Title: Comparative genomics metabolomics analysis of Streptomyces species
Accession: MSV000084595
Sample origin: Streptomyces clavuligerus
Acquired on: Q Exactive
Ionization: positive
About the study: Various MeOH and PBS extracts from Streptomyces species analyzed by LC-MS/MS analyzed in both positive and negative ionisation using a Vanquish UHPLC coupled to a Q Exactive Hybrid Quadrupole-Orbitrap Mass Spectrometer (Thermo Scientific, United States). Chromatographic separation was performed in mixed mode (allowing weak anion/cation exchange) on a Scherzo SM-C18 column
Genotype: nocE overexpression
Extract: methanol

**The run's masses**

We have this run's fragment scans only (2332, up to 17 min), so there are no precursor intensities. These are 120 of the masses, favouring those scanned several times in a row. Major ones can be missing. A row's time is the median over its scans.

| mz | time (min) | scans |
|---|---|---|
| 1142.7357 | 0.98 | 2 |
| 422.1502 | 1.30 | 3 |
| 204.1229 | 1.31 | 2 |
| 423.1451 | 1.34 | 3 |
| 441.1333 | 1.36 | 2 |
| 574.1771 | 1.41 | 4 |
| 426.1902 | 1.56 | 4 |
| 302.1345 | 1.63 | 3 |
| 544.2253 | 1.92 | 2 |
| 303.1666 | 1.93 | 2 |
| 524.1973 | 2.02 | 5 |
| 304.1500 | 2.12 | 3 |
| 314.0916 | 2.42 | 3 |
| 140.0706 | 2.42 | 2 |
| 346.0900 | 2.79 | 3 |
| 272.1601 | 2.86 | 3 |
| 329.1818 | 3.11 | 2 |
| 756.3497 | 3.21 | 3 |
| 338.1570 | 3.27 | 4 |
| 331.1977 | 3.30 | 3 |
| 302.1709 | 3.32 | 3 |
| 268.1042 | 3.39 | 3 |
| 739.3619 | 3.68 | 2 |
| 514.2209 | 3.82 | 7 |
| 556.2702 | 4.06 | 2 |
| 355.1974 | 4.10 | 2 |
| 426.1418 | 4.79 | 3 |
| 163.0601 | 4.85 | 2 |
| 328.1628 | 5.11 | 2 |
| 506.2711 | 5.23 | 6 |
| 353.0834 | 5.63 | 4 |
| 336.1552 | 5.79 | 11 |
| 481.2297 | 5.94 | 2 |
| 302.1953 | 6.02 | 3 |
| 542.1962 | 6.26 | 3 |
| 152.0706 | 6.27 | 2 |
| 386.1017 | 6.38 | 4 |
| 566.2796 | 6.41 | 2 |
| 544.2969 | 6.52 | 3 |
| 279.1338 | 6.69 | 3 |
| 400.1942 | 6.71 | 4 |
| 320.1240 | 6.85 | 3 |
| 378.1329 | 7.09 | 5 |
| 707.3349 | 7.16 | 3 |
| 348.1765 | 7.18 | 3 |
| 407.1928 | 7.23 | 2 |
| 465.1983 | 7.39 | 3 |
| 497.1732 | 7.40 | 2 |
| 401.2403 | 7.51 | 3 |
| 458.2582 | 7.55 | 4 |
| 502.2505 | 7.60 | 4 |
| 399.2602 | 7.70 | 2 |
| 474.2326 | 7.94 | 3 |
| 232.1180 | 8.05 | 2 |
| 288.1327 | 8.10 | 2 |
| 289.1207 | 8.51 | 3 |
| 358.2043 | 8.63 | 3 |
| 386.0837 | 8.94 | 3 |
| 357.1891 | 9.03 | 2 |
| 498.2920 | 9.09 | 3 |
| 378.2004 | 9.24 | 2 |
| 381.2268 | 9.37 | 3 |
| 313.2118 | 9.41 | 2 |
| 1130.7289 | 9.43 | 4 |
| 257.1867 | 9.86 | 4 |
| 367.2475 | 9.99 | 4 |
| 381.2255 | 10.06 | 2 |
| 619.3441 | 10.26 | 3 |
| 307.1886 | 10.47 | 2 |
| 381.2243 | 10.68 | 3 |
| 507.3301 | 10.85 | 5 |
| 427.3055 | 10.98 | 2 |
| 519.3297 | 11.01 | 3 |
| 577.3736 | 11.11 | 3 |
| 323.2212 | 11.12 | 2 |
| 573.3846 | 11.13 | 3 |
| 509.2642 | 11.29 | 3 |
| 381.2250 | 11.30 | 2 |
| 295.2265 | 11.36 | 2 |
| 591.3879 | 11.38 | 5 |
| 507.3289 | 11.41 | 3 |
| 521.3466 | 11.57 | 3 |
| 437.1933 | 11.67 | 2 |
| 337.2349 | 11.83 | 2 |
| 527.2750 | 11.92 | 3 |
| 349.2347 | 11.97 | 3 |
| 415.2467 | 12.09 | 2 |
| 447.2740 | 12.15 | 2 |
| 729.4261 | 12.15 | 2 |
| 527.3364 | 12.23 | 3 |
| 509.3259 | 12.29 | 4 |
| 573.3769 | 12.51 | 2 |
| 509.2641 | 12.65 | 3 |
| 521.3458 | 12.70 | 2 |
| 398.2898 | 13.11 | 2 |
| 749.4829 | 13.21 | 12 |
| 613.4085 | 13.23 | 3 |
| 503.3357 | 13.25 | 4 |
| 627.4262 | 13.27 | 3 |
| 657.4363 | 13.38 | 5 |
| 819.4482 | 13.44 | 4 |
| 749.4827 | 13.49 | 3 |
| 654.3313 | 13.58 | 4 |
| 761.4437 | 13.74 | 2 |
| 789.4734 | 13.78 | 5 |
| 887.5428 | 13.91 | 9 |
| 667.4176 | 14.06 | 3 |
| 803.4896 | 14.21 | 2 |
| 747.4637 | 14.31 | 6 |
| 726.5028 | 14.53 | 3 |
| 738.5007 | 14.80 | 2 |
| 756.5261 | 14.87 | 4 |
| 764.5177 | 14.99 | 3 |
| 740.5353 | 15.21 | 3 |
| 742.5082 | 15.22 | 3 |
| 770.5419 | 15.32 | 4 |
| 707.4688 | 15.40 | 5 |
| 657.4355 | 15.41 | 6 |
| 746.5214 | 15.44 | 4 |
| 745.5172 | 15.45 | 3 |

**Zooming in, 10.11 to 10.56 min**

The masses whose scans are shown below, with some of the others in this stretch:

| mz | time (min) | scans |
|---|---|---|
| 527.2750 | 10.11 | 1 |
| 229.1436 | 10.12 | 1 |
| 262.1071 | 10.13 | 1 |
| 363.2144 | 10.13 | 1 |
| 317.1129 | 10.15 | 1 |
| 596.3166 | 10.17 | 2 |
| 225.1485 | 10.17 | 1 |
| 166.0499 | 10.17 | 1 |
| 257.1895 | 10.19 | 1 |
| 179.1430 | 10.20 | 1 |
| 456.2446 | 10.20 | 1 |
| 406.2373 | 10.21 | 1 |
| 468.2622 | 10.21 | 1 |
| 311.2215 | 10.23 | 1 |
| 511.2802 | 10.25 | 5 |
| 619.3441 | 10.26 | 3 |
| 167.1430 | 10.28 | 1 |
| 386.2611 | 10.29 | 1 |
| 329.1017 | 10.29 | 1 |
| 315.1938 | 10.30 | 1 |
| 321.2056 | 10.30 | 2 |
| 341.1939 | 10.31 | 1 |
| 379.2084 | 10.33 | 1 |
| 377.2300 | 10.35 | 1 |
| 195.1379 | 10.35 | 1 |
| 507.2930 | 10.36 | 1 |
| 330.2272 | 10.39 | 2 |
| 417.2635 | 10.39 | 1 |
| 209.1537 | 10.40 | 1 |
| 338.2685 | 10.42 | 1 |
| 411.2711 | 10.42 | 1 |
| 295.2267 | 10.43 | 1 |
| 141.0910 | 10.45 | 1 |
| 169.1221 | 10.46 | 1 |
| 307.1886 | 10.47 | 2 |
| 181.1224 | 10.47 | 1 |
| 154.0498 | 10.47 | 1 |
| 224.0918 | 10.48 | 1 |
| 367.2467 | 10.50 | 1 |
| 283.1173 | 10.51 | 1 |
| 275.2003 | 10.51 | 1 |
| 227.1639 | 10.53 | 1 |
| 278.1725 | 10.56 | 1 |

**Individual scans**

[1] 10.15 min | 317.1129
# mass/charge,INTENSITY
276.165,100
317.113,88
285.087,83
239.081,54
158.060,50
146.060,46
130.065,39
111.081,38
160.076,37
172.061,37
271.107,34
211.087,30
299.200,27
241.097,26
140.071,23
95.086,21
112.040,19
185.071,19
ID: Ion formula probably C16H17N2O5+. Estimated probability 0.76.
Annotated peaks:
- 317.113 precursor
- 285.087 C15H13N2O4+
- 271.107 C15H15N2O3+
- 241.097 C14H13N2O2+
- 239.081 C14H11N2O2+
- 211.087 C13H11N2O+
- 185.071 C11H9N2O+
- 172.061 C7H10NO4+
- 160.076 C10H10NO+
- 158.060 C10H8NO+
- 146.060 C9H8NO+
- 140.071 C7H10NO2+
- 130.065 C9H8N+
- 112.040 C5H6NO2+
- 111.081 C7H11O+
- 95.086 C7H11+

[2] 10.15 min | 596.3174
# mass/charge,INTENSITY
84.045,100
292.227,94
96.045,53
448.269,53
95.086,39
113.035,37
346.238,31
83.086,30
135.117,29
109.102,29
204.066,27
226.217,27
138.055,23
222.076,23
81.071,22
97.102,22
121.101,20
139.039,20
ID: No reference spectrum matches. Tentative formulas, best first: C29H46N3O10+ 0.44. Low-mass fragments fit 139.039 C7H7O3+, 138.055 C7H8NO2+, 135.117 C10H15+, 121.101 C9H13+, 113.035 C4H5N2O2+, 109.102 C8H13+, 97.102 C7H13+, 96.045 C5H6NO+, 95.086 C7H11+, 84.045 C4H6NO+, 83.086 C6H11+. Possible markers: 84.045 (glutamate or glutamine fragment).

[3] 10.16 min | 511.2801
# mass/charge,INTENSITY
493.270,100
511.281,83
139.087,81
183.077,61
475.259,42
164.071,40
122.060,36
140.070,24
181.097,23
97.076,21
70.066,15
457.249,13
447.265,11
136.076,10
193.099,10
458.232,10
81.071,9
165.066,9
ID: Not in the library, but it fragments like a known compound (CC(=O)C1C(C)CC2C1C=CC1C3CC=CC(=O)NCCCc4[nH]c(O)c(c4O)C(=O)C=CC3CC12) offset by +18.0106 = +H2O. Ion formula C29H39N2O6+. Likely change: water added: a hydrated form, or a less dehydrated ion of the same compound. The link is tentative.
Annotated peaks:
- 511.281 precursor
- 493.270 C29H37N2O5+
- 475.259 C29H35N2O4+
- 458.232 C29H32NO4+
- 457.249 C29H33N2O3+
- 447.265 C28H35N2O3+
- 183.077 C8H11N2O3+
- 181.097 C9H13N2O2+
- 165.066 C8H9N2O2+
- 164.071 C9H10NO2+
- 140.070 C7H10NO2+
- 139.087 C7H11N2O+
- 122.060 C7H8NO+
- 97.076 C5H9N2+
- 70.066 C4H8N+

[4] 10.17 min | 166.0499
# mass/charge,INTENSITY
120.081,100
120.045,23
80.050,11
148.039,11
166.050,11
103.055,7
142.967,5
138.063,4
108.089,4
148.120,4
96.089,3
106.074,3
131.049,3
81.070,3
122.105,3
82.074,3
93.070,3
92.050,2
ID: Ion formula probably C8H8NO3+. This ion alone may not settle the call. Much of the strong signal is not assigned to this ion.

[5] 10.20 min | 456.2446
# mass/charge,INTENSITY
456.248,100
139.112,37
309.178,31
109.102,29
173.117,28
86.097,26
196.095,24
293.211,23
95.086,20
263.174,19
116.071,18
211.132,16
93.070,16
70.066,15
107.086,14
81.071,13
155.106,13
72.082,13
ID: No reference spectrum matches. Tentative formulas, best first: C19H38NO11+ 0.16. Low-mass fragments fit 173.117 C9H17O3+, 155.106 C9H15O2+, 139.112 C9H15O+, 116.071 C5H10NO2+, 109.102 C8H13+, 107.086 C8H11+, 95.086 C7H11+, 93.070 C7H9+, 86.097 C5H12N+. Possible markers: 86.097 (leucine or isoleucine immonium).

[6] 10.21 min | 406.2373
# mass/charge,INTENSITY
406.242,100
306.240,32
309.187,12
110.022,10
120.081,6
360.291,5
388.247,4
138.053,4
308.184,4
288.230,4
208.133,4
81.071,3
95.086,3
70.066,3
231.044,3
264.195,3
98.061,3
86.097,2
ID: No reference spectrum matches. No confident formula. Low-mass fragments fit 120.081 C8H10N+, 98.061 C5H8NO+, 95.086 C7H11+. Possible markers: 120.081 (phenylalanine immonium).

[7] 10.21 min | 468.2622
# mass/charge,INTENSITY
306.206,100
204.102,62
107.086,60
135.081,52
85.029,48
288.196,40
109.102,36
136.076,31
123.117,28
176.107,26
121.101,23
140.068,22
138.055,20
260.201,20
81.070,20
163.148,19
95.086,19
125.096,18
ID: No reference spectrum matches. Tentative formulas, best first: C28H35N3NaO2+ 0.08. Low-mass fragments fit 163.148 C12H19+, 138.055 C7H8NO2+, 136.076 C8H10NO+, 135.081 C9H11O+, 125.096 C8H13O+, 123.117 C9H15+, 121.101 C9H13+, 109.102 C8H13+, 107.086 C8H11+, 95.086 C7H11+, 85.029 C4H5O2+, 81.070 C6H9+. Possible markers: 136.076 (tyrosine immonium).

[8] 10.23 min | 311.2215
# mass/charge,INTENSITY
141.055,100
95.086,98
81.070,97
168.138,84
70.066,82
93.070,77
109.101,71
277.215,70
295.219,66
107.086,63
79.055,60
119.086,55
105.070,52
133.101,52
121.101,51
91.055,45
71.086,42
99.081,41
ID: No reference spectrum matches. No confident formula. Low-mass fragments fit 141.055 C7H9O3+, 133.101 C10H13+, 121.101 C9H13+, 119.086 C9H11+, 109.101 C8H13+, 107.086 C8H11+, 105.070 C8H9+, 99.081 C6H11O+, 95.086 C7H11+, 93.070 C7H9+, 91.055 C7H7+, 81.070 C6H9+, 79.055 C6H7+. Possible markers: 91.055 (benzyl or tropylium).

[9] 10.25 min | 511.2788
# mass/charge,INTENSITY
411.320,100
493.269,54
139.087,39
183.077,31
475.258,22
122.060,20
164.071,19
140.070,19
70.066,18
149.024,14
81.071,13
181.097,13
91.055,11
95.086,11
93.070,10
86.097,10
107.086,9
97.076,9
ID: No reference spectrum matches. No confident formula. Losses from the precursor: H2O to 493.269, 2 H2O to 475.258. Low-mass fragments fit 139.087 C7H11N2O+, 122.060 C7H8NO+, 107.086 C8H11+, 97.076 C5H9N2+, 95.086 C7H11+, 93.070 C7H9+, 91.055 C7H7+.

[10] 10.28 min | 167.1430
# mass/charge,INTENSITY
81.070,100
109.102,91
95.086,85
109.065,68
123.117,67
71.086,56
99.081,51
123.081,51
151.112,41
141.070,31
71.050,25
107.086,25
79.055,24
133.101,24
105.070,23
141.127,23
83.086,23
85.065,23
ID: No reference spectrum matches. No confident formula. Losses from the precursor: C5H8 to 99.081. Low-mass fragments fit 151.112 C10H15O+, 141.127 C9H17O+, 123.117 C9H15+, 123.081 C8H11O+, 109.102 C8H13+, 109.065 C7H9O+, 107.086 C8H11+, 99.081 C6H11O+, 95.086 C7H11+, 85.065 C5H9O+, 83.086 C6H11+, 81.070 C6H9+.

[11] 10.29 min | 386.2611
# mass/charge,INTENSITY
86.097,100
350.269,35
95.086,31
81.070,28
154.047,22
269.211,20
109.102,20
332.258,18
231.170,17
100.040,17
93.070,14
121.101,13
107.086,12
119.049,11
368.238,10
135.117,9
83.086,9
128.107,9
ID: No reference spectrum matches. No confident formula. Low-mass fragments fit 135.117 C10H15+, 128.107 C7H14NO+, 121.101 C9H13+, 109.102 C8H13+, 107.086 C8H11+, 100.040 C4H6NO2+, 95.086 C7H11+, 93.070 C7H9+, 86.097 C5H12N+, 83.086 C6H11+. Possible markers: 86.097 (leucine or isoleucine immonium).

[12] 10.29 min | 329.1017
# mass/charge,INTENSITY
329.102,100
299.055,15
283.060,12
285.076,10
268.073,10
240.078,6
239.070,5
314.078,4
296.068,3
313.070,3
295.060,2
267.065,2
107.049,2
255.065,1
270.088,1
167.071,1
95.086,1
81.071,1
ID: Ion C18H17O6+, likely [M+H]+ of C18H16O6; structure open. Estimated probability 1.00.
Annotated peaks:
- 329.102 precursor
- 314.078 C17H14O6+•
- 313.070 C17H13O6+
- 299.055 C16H11O6+
- 296.068 C17H12O5+•
- 295.060 C17H11O5+
- 285.076 C16H13O5+
- 283.060 C16H11O5+
- 268.073 C16H12O4+•
- 267.065 C16H11O4+
- 255.065 C15H11O4+
- 240.078 C15H12O3+•
- 239.070 C15H11O3+
- 167.071 C9H11O3+
- 107.049 C7H7O+
- 95.086 C7H11+
- 81.071 C6H9+

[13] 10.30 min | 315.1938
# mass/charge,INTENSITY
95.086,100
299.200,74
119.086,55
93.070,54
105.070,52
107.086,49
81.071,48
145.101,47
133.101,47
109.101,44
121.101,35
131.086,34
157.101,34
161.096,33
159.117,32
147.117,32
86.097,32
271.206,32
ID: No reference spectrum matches. No confident formula. Losses from the precursor: CO2 to 271.206. Low-mass fragments fit 161.096 C11H13O+, 159.117 C12H15+, 157.101 C12H13+, 147.117 C11H15+, 145.101 C11H13+, 133.101 C10H13+, 131.086 C10H11+, 121.101 C9H13+, 119.086 C9H11+, 109.101 C8H13+, 107.086 C8H11+, 105.070 C8H9+, 95.086 C7H11+, 93.070 C7H9+, 86.097 C5H12N+. Possible markers: 86.097 (leucine or isoleucine immonium).

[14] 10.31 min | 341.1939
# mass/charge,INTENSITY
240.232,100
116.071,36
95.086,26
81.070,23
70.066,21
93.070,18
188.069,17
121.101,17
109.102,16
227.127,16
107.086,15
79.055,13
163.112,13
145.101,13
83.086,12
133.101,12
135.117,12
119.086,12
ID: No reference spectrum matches. No confident formula. Low-mass fragments fit 163.112 C11H15O+, 145.101 C11H13+, 135.117 C10H15+, 133.101 C10H13+, 121.101 C9H13+, 119.086 C9H11+, 116.071 C5H10NO2+, 109.102 C8H13+, 107.086 C8H11+, 95.086 C7H11+, 93.070 C7H9+, 83.086 C6H11+, 81.070 C6H9+, 79.055 C6H7+.

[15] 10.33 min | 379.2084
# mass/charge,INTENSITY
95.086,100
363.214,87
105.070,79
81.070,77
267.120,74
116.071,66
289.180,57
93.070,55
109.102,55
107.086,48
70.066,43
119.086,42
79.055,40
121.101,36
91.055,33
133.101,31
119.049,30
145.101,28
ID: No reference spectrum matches. Tentative formulas, best first: C17H35N2O3S2+ 0.21. Low-mass fragments fit 145.101 C11H13+, 133.101 C10H13+, 121.101 C9H13+, 119.086 C9H11+, 116.071 C5H10NO2+, 109.102 C8H13+, 107.086 C8H11+, 105.070 C8H9+, 95.086 C7H11+, 93.070 C7H9+, 91.055 C7H7+, 81.070 C6H9+. Possible markers: 91.055 (benzyl or tropylium).

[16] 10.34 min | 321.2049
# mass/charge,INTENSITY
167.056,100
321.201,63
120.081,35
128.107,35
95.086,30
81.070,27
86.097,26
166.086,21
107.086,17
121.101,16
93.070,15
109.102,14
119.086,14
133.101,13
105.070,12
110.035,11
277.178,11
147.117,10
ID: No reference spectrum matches. No confident formula. Low-mass fragments fit 167.056 C6H7N4O2+, 147.117 C11H15+, 133.101 C10H13+, 128.107 C7H14NO+, 121.101 C9H13+, 120.081 C8H10N+, 119.086 C9H11+, 110.035 C4H4N3O+, 109.102 C8H13+, 107.086 C8H11+, 105.070 C8H9+, 95.086 C7H11+, 93.070 C7H9+, 86.097 C5H12N+, 81.070 C6H9+. Possible markers: 120.081 (phenylalanine immonium), 86.097 (leucine or isoleucine immonium).

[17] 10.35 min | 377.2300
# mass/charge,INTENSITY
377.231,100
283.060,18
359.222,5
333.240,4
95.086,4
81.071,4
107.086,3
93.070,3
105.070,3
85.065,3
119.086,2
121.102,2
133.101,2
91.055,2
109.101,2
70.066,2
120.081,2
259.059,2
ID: Ion C20H34NaO5+, likely [M+Na]+ of C20H34O5; structure open. Estimated probability 0.96.
Annotated peaks:
- 377.231 precursor
- 333.240 C19H34NaO3+
- 133.101 C10H13+
- 121.102 C9H13+
- 119.086 C9H11+
- 109.101 C8H13+
- 107.086 C8H11+
- 105.070 C8H9+
- 95.086 C7H11+
- 93.070 C7H9+
- 91.055 C7H7+
- 85.065 C5H9O+
- 81.071 C6H9+

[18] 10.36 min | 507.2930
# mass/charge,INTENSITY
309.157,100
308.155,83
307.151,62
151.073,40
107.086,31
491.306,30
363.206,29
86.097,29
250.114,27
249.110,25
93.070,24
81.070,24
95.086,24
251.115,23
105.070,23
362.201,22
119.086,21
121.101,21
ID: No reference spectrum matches. No confident formula. Low-mass fragments fit 121.101 C9H13+, 119.086 C9H11+, 107.086 C8H11+, 105.070 C8H9+, 93.070 C7H9+, 81.070 C6H9+.

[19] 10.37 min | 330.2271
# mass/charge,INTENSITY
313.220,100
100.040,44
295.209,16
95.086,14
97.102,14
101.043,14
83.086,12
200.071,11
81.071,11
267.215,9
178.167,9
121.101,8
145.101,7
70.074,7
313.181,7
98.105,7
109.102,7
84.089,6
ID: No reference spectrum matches. No confident formula. Low-mass fragments fit 145.101 C11H13+, 121.101 C9H13+, 109.102 C8H13+, 100.040 C4H6NO2+, 97.102 C7H13+, 95.086 C7H11+, 83.086 C6H11+.

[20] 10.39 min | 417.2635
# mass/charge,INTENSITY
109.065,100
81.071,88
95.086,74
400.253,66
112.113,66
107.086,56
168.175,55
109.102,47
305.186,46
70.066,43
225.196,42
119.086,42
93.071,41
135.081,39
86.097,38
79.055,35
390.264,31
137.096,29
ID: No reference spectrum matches. No confident formula. Low-mass fragments fit 168.175 C11H22N+, 137.096 C9H13O+, 135.081 C9H11O+, 119.086 C9H11+, 112.113 C7H14N+, 109.102 C8H13+, 109.065 C7H9O+, 107.086 C8H11+, 95.086 C7H11+, 93.071 C7H9+, 86.097 C5H12N+. Possible markers: 86.097 (leucine or isoleucine immonium).

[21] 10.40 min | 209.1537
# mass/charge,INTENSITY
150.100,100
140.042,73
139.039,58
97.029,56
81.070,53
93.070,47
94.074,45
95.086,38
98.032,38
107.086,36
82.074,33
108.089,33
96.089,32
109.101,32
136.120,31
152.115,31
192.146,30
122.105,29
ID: Ion C13H21O2+, likely [M+H]+ of C13H20O2; structure open. Much of the strong signal is not assigned to this ion.

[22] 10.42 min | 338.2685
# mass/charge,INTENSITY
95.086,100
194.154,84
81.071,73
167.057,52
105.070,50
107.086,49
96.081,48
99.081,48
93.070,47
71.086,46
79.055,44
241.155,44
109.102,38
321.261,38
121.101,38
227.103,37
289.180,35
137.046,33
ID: The ion is C20H36NO3+. Estimated probability 1.00.
Annotated peaks:
- 194.154 C12H20NO+
- 121.101 C9H13+
- 109.102 C8H13+
- 107.086 C8H11+
- 105.070 C8H9+
- 99.081 C6H11O+
- 95.086 C7H11+
- 93.070 C7H9+
- 81.071 C6H9+
- 79.055 C6H7+
- 71.086 C5H11+

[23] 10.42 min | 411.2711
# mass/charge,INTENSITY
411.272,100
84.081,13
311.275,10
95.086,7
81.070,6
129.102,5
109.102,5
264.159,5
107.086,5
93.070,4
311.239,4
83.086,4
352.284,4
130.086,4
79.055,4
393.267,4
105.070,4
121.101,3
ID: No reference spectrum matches. No confident formula. Low-mass fragments fit 130.086 C6H12NO2+, 129.102 C6H13N2O+, 121.101 C9H13+, 109.102 C8H13+, 107.086 C8H11+, 105.070 C8H9+, 95.086 C7H11+, 93.070 C7H9+, 84.081 C5H10N+, 83.086 C6H11+, 81.070 C6H9+, 79.055 C6H7+. Possible markers: 84.081 (lysine or pipecolate immonium).

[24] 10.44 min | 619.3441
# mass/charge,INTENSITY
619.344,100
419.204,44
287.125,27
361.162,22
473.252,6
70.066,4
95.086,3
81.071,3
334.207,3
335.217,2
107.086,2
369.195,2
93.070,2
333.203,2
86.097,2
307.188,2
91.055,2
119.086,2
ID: Ion C32H52NaO10+, likely [M+Na]+ of C32H52O10; structure open. Estimated probability 0.86.
Annotated peaks:
- 619.344 precursor
- 473.252 C25H38NaO7+
- 419.204 C21H32NaO7+
- 361.162 C18H26NaO6+
- 307.188 C16H28NaO4+
- 287.125 C15H20NaO4+
- 119.086 C9H11+
- 107.086 C8H11+
- 95.086 C7H11+
- 93.070 C7H9+
- 91.055 C7H7+
- 81.071 C6H9+

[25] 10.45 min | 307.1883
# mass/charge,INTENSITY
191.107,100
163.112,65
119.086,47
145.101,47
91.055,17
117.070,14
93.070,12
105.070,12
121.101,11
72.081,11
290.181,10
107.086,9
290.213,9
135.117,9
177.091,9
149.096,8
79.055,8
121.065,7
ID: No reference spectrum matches. No confident formula. Low-mass fragments fit 135.117 C10H15+, 121.101 C9H13+, 107.086 C8H11+, 105.070 C8H9+, 93.070 C7H9+, 91.055 C7H7+. Possible markers: 91.055 (benzyl or tropylium).

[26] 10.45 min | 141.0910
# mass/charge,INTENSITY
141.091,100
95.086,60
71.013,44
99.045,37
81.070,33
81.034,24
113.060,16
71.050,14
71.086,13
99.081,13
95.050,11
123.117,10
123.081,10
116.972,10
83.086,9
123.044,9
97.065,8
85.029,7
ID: Ion C8H13O2+, likely [M+H]+ of C8H12O2; structure open. Estimated probability 0.86.
Annotated peaks:
- 141.091 precursor
- 123.081 C8H11O+
- 113.060 C6H9O2+
- 99.081 C6H11O+
- 99.045 C5H7O2+
- 97.065 C6H9O+
- 95.086 C7H11+
- 95.050 C6H7O+
- 85.029 C4H5O2+
- 83.086 C6H11+
- 81.070 C6H9+
- 81.034 C5H5O+
- 71.086 C5H11+
- 71.050 C4H7O+
- 71.013 C3H3O2+

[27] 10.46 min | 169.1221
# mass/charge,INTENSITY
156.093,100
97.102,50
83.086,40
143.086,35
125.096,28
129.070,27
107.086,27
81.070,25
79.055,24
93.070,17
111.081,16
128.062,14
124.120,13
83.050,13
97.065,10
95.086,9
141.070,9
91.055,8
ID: The ion is C10H17O2+. Estimated probability 1.00.
Annotated peaks:
- 125.096 C8H13O+
- 111.081 C7H11O+
- 107.086 C8H11+
- 97.102 C7H13+
- 97.065 C6H9O+
- 95.086 C7H11+
- 93.070 C7H9+
- 91.055 C7H7+
- 83.086 C6H11+
- 83.050 C5H7O+
- 81.070 C6H9+
- 79.055 C6H7+

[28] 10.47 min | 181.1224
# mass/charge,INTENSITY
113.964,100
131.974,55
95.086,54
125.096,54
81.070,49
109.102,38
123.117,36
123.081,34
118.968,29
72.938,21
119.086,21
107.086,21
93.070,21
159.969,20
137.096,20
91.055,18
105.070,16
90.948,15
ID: The ion is C11H17O2+. Estimated probability 0.92.
Annotated peaks:
- 137.096 C9H13O+
- 125.096 C8H13O+
- 123.117 C9H15+
- 123.081 C8H11O+
- 119.086 C9H11+
- 109.102 C8H13+
- 107.086 C8H11+
- 105.070 C8H9+
- 95.086 C7H11+
- 93.070 C7H9+
- 91.055 C7H7+
- 81.070 C6H9+

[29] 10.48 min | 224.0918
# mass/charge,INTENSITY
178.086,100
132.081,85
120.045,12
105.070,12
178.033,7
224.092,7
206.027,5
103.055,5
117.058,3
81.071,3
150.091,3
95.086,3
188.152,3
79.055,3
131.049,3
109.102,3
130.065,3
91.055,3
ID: Ion C11H14NO4+, likely [M+H]+ of C11H13NO4; structure open. Estimated probability 0.96. Class: Carboxylic acids and derivatives.
Candidates for C11H13NO4 [M+H]+, with the chance of each:
- 2-(carboxymethylamino)-3-phenylpropanoic acid, O=C(O)CNC(Cc1ccccc1)C(=O)O 0.37
- something else 0.63
Annotated peaks:
- 224.092 precursor
- 178.086 C10H12NO2+
- 132.081 C9H10N+
- 120.045 C7H6NO+
- 105.070 C8H9+
- 103.055 C8H7+

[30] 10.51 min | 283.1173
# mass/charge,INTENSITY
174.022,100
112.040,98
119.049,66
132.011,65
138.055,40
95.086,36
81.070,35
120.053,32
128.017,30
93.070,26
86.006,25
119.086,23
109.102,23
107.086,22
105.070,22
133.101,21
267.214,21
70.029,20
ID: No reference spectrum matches. No confident formula. Losses from the precursor: C6H8O6 to 107.086. Low-mass fragments fit 138.055 C7H8NO2+, 133.101 C10H13+, 119.086 C9H11+, 112.040 C5H6NO2+, 109.102 C8H13+, 107.086 C8H11+, 105.070 C8H9+, 95.086 C7H11+, 93.070 C7H9+, 81.070 C6H9+.

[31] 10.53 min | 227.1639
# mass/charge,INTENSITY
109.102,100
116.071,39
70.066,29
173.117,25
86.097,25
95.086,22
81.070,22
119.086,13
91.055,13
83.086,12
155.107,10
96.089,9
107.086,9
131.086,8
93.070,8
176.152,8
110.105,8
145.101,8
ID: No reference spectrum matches. No confident formula. Low-mass fragments fit 155.107 C9H15O2+, 109.102 C8H13+, 107.086 C8H11+, 95.086 C7H11+, 93.070 C7H9+, 83.086 C6H11+, 81.070 C6H9+.

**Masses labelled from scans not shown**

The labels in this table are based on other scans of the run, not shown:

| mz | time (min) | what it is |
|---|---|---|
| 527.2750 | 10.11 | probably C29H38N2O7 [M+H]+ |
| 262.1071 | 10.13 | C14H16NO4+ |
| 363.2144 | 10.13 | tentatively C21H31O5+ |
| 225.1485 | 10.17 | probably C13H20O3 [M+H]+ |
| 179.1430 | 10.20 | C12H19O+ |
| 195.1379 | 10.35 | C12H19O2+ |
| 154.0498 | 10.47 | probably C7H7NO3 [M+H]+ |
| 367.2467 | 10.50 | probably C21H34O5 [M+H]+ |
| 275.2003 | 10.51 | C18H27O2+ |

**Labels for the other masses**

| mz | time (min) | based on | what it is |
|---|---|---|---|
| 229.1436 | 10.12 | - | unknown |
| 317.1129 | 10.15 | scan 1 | tentatively C16H17N2O5+ |
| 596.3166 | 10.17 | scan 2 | unknown |
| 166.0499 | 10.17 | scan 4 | tentatively C8H8NO3+ (the spectrum may be mixed) |
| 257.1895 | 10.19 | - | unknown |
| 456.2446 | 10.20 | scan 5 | unknown |
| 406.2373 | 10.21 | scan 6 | unknown |
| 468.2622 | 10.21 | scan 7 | unknown |
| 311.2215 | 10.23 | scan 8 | unknown |
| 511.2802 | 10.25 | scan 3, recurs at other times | C29H39N2O6+ (perhaps background, or a peak's tail) |
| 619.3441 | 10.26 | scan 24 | probably C32H52O10 [M+Na]+ |
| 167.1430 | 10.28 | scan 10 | unknown |
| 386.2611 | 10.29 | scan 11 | unknown |
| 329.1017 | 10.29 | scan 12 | probably C18H16O6 [M+H]+ |
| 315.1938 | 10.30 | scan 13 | unknown |
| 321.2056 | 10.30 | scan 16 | unknown |
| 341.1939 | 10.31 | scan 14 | unknown |
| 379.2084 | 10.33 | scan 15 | unknown |
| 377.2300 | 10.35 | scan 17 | probably C20H34O5 [M+Na]+ |
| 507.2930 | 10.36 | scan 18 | unknown |
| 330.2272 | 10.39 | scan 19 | unknown |
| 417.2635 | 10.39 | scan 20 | unknown |
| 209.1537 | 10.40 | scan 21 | probably C13H20O2 [M+H]+ (the spectrum may be mixed) |
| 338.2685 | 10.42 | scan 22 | C20H36NO3+ |
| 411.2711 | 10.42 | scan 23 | unknown |
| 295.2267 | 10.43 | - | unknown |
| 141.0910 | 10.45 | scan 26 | probably C8H12O2 [M+H]+ |
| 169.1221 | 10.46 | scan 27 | C10H17O2+ |
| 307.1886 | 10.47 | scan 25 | unknown |
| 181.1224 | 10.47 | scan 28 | C11H17O2+ |
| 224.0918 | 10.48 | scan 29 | probably C11H13NO4 [M+H]+ |
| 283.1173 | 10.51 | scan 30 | unknown |
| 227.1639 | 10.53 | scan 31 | unknown |
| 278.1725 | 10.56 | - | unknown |